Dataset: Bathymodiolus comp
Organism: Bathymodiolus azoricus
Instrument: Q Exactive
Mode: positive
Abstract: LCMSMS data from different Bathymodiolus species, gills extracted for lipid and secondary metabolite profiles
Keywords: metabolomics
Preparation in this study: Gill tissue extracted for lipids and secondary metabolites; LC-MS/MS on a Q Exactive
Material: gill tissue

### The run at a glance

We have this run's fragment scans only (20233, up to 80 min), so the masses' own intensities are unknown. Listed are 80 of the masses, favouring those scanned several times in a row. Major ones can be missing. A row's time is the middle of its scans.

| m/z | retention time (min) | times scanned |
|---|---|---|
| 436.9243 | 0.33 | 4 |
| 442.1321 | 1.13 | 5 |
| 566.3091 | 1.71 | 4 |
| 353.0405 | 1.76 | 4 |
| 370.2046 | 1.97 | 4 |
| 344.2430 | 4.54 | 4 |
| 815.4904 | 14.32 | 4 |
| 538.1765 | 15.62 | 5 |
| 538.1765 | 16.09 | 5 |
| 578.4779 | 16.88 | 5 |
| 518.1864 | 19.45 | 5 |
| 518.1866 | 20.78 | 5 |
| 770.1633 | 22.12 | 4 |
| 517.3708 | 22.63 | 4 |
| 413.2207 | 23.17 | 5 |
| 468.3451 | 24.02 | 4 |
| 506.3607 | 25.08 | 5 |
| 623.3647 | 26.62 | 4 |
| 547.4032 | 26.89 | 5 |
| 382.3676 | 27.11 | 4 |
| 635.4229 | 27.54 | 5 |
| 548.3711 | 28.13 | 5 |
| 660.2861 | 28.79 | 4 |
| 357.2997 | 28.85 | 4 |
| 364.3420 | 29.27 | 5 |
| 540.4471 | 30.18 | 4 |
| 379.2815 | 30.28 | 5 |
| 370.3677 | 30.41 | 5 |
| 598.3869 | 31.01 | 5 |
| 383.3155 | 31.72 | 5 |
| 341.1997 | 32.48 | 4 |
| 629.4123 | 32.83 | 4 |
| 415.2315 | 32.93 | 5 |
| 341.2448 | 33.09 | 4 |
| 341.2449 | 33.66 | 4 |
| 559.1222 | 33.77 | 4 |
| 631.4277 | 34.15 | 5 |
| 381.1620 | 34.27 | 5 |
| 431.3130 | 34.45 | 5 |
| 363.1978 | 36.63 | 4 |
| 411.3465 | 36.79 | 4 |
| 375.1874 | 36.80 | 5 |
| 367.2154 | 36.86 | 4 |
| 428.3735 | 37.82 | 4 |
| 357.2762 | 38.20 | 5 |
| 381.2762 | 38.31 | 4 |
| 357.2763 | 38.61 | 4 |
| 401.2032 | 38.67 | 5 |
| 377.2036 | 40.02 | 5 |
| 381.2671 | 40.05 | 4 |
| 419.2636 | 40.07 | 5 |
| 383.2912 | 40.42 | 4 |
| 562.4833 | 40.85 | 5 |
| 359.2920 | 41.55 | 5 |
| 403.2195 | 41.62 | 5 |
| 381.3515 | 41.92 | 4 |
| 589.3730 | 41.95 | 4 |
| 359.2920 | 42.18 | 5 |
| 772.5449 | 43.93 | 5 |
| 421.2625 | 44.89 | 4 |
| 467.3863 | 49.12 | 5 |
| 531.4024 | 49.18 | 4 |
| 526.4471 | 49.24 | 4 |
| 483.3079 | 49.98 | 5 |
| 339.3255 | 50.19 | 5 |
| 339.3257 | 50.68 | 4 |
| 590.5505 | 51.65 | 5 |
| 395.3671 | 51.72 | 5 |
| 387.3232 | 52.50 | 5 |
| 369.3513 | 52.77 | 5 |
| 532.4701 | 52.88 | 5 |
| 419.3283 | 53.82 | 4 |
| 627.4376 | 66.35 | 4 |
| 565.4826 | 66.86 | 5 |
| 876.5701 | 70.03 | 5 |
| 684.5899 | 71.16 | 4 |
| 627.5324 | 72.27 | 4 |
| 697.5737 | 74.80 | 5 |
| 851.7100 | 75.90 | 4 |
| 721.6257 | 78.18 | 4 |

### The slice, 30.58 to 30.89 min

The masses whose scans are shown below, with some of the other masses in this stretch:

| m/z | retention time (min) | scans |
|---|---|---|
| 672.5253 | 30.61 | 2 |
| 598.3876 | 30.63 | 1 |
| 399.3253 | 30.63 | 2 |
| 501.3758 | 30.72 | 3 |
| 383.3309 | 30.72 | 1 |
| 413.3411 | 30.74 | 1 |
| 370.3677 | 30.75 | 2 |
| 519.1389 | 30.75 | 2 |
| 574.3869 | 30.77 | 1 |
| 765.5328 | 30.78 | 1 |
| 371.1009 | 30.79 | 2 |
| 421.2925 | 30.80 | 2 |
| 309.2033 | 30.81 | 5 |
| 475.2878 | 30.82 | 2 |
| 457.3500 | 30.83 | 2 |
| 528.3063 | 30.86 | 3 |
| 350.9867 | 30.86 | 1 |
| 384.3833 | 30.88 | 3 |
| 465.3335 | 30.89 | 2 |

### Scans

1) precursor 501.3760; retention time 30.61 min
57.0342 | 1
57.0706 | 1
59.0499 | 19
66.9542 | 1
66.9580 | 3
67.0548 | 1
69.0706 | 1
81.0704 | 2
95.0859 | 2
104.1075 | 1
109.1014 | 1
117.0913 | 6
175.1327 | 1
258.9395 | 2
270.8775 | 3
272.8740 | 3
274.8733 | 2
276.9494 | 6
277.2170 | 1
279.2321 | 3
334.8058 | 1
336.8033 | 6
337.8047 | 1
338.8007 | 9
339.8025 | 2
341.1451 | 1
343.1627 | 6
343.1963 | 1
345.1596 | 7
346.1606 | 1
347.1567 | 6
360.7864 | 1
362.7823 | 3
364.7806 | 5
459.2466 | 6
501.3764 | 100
Best ion formula, uncertain: C26H54NaO7+. Another ion of the same compound would help confirm this.

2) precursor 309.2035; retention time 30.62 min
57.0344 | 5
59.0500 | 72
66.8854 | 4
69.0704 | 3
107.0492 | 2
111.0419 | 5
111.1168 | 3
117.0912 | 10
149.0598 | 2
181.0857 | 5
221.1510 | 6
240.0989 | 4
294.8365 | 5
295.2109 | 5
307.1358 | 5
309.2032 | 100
Assigned product ions: 117.0912 C6H13O2+, 59.0500 C3H7O+. Tentatively 2,2,4-Trimethyl-1,3-pentadienol diisobutyrate, CC(C)C(=O)OCC(C)(C)C(OC(=O)C(C)C)C(C)C (C16H30O4, [M+Na]+). (p = 0.52).
Structure candidates for C16H30O4 [M+Na]+, most likely first:
- 2,2,4-Trimethyl-1,3-pentadienol diisobutyrate, CC(C)C(=O)OCC(C)(C)C(OC(=O)C(C)C)C(C)C 52%
- not listed 48%

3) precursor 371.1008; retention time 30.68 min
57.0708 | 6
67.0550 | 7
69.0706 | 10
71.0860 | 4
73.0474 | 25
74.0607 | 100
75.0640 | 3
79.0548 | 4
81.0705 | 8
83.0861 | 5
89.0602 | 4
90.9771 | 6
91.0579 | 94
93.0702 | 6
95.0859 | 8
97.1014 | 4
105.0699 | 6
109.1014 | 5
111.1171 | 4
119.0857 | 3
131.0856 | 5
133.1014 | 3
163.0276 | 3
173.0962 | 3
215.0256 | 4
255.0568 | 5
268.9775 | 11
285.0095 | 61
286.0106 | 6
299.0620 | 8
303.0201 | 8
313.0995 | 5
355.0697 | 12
Likely metal adduct ion. (p = 0.95)

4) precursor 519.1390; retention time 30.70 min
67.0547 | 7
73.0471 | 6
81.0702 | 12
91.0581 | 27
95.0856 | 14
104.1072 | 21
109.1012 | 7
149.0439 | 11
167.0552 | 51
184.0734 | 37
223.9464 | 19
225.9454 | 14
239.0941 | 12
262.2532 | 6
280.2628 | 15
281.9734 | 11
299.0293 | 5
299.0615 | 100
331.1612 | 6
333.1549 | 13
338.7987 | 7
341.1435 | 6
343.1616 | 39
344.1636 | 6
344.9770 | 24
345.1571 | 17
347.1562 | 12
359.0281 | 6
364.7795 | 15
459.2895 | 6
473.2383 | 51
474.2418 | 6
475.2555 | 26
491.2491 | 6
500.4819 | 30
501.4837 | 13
Likely metal adduct ion. This scan alone may not settle the call. (p = 0.79)

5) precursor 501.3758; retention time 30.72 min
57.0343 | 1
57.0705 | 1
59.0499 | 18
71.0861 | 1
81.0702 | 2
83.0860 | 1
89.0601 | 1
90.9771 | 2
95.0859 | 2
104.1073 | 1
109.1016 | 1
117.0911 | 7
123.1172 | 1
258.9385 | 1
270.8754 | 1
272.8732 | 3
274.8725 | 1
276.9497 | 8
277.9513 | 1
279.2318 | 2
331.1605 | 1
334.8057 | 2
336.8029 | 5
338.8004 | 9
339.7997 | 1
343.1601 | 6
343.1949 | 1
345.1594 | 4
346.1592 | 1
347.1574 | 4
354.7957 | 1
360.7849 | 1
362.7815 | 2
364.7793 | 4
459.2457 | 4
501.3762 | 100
Low-mass fragments fit 117.0911 C6H13O2+, 95.0859 C7H11+, 89.0601 C4H9O2+, 81.0702 C6H9+, 57.0705 C4H9+.

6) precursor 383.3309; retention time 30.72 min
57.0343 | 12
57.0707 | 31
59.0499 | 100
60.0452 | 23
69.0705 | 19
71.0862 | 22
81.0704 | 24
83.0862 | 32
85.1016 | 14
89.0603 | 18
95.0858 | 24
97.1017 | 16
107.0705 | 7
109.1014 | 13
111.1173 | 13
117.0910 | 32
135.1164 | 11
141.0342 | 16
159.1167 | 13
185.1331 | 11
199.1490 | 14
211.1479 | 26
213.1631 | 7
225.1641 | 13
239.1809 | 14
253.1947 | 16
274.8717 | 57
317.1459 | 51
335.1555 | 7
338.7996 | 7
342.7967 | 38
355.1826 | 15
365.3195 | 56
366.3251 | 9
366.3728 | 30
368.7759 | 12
Composition C27H43O+; not identified further. (p = 0.99).
Structure candidates for C27H42O [M+H]+, most likely first:
- CC(C)CCCC(C)C1CC=C2C3=C(CCC21C)C1(C)CCC(O)CC1=CC3 17%
- not listed 83%

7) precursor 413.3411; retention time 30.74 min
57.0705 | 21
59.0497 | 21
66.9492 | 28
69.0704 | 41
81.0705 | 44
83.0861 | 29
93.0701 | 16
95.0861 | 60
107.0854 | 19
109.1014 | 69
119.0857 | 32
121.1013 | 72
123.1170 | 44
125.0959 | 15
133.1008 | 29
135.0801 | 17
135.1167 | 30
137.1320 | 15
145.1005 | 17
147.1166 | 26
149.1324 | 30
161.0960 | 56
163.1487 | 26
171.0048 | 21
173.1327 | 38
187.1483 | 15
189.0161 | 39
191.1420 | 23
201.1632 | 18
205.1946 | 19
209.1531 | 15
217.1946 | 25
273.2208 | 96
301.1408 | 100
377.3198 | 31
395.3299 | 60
C28H45O2+; most likely C28H44O2 as [M+H]+. No structure assigned. (p = 0.83).
Structure candidates for C28H44O2 [M+H]+, most likely first:
- 1alpha-hydroxyvitamin D2, C=C1C(=CC=C2CCCC3(C)C2CCC3C(C)C=CC(C)C(C)C)CC(O)CC1O 9%
- 25-hydroxyvitamin D2, C=C1CCC(O)CC1=CC=C1CCCC2(C)C1CCC2C(C)C=CC(C)C(C)(C)O 8%
- CC1C(O)CCC2(C)C1CCC1(C)C3CCC4(C)CCC(C)(C)CC4C3=CC(=O)C12 5%
- C=C1CC(=C)C(O)CC1=CC=C1CCCC2(C)C1CCC2C(C)CCCC(C)(C)O 4%
- not listed 74%

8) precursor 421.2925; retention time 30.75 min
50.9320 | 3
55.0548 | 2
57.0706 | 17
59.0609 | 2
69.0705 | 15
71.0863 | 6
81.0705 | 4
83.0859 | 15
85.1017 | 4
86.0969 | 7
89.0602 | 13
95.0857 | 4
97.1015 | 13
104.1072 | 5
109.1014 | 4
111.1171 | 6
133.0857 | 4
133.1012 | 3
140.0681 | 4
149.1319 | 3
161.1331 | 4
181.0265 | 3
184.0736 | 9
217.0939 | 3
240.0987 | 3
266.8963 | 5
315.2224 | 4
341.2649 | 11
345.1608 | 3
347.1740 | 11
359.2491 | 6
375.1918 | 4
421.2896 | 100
Low-mass fragments fit 97.1015 C7H13+, 89.0602 C4H9O2+, 83.0859 C6H11+, 69.0705 C5H9+, 57.0706 C4H9+. Commonly read as 89.0602 (polyethylene glycol unit), though other structures fit.

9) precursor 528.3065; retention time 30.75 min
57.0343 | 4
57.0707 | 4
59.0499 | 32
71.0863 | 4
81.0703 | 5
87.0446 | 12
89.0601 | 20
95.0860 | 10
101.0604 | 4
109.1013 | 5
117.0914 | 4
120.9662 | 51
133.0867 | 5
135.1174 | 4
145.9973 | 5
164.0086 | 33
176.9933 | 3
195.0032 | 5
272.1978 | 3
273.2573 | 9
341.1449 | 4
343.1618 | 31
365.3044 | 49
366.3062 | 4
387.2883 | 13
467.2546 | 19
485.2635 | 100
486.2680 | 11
A weak lead: LPE 20:2, C25H48NO7P, [M+Na]+. (p = 0.63)

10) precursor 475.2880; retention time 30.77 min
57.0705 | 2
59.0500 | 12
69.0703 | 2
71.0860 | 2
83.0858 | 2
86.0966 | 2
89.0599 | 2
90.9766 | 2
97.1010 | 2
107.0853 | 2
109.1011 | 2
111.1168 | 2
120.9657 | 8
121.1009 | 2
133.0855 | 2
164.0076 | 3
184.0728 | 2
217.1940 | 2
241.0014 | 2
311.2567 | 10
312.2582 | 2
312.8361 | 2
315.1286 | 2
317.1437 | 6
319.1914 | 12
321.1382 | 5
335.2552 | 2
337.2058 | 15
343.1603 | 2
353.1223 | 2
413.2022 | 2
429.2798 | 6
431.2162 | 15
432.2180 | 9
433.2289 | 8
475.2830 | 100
Low-mass fragments fit 109.1011 C8H13+, 89.0599 C4H9O2+, 86.0966 C5H12N+, 69.0703 C5H9+, 57.0705 C4H9+.

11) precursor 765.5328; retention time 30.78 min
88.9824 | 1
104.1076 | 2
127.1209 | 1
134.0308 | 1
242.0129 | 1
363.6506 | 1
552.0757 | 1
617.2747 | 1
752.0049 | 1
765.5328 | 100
Composition C38H78NaO13+; not identified further. Another ion of the same compound would help confirm this.

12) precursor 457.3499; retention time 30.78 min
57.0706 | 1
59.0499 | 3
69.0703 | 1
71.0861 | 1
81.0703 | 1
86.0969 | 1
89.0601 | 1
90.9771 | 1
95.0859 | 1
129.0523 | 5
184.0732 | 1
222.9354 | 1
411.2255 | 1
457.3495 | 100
Low-mass fragments fit 95.0859 C7H11+, 89.0601 C4H9O2+, 86.0969 C5H12N+, 81.0703 C6H9+, 69.0703 C5H9+. Commonly read as 89.0601 (polyethylene glycol unit), though other structures fit.

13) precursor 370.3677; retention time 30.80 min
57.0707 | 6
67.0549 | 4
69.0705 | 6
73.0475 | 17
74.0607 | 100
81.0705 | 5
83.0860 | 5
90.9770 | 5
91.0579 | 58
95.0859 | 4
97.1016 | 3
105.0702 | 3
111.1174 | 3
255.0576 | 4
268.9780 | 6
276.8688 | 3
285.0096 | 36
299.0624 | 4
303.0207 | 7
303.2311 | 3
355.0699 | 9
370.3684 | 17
C23H48NO2+; most likely C23H47NO2 as [M+H]+. No structure assigned.

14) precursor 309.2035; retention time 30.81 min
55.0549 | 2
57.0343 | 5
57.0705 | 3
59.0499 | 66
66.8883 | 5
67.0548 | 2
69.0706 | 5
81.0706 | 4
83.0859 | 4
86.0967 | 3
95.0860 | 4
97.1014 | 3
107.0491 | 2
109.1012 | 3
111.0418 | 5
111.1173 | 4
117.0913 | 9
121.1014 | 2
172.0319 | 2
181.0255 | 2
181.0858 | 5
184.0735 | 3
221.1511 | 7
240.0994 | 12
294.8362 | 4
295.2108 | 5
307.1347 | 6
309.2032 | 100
C16H30NaO4+; most likely C16H30O4 as [M+Na]+. No structure assigned. (p = 0.80).
Structure candidates for C16H30O4 [M+Na]+, most likely first:
- 3-butanoyloxydodecanoic acid, CCCCCCCCCC(CC(=O)O)OC(=O)CCC 15%
- CCCCCCCCCCC(OC(=O)CCC)C(=O)O (in silico) 3%
- not listed 82%

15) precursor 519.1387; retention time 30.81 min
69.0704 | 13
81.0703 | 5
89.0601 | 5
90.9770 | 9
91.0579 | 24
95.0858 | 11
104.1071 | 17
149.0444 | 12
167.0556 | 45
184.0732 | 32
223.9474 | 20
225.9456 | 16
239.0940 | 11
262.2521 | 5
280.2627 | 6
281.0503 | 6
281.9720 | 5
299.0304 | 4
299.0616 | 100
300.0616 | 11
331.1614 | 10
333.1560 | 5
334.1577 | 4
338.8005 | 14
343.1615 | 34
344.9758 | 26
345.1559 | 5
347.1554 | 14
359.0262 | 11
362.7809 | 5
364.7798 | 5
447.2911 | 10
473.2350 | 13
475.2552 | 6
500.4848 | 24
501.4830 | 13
Likely siloxane background ion. (p = 0.95)

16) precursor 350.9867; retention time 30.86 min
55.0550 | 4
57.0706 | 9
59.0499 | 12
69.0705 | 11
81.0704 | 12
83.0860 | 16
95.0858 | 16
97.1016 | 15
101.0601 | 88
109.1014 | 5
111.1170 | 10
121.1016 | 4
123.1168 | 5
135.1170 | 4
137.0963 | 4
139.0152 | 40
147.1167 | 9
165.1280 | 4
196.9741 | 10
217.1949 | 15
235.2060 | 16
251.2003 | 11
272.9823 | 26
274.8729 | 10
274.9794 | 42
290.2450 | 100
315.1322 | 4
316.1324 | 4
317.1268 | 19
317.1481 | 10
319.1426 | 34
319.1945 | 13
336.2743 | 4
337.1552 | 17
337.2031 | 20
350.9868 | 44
Low-mass fragments fit 101.0601 C5H9O2+, 97.1016 C7H13+, 95.0858 C7H11+, 83.0860 C6H11+, 81.0704 C6H9+.

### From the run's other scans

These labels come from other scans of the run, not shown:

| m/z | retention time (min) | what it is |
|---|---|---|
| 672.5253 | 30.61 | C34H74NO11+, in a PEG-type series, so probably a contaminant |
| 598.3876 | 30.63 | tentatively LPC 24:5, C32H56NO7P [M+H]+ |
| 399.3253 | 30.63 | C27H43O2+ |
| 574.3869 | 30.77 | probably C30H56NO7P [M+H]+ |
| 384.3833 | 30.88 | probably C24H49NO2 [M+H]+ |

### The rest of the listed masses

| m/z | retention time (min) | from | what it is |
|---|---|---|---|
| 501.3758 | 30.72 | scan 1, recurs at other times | tentatively C26H54NaO7+ (perhaps background, or a peak's tail) |
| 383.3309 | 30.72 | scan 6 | C27H43O+ |
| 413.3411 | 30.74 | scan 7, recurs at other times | probably C28H44O2 [M+H]+ (perhaps background, or a peak's tail) |
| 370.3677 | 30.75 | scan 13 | probably C23H47NO2 [M+H]+ |
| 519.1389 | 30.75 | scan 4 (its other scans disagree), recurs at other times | probably a metal adduct ion (perhaps background, or a peak's tail) |
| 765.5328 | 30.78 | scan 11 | probably C38H78NaO13+ |
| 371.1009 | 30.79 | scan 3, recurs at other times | probably a metal adduct ion (perhaps background, or a peak's tail) |
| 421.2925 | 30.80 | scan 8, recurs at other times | unknown (perhaps background, or a peak's tail) |
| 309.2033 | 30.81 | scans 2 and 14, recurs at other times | tentatively 2,2,4-Trimethyl-1,3-pentadienol diisobutyrate, C16H30O4 [M+Na]+, usually a lab contaminant (perhaps background, or a peak's tail) |
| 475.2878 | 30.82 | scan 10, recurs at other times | unknown (perhaps background, or a peak's tail) |
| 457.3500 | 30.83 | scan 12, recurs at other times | unknown (perhaps background, or a peak's tail) |
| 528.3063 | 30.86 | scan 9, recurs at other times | tentatively LPE 20:2, C25H48NO7P [M+Na]+ (perhaps background, or a peak's tail) |
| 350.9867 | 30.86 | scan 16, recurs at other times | unknown (perhaps background, or a peak's tail) |
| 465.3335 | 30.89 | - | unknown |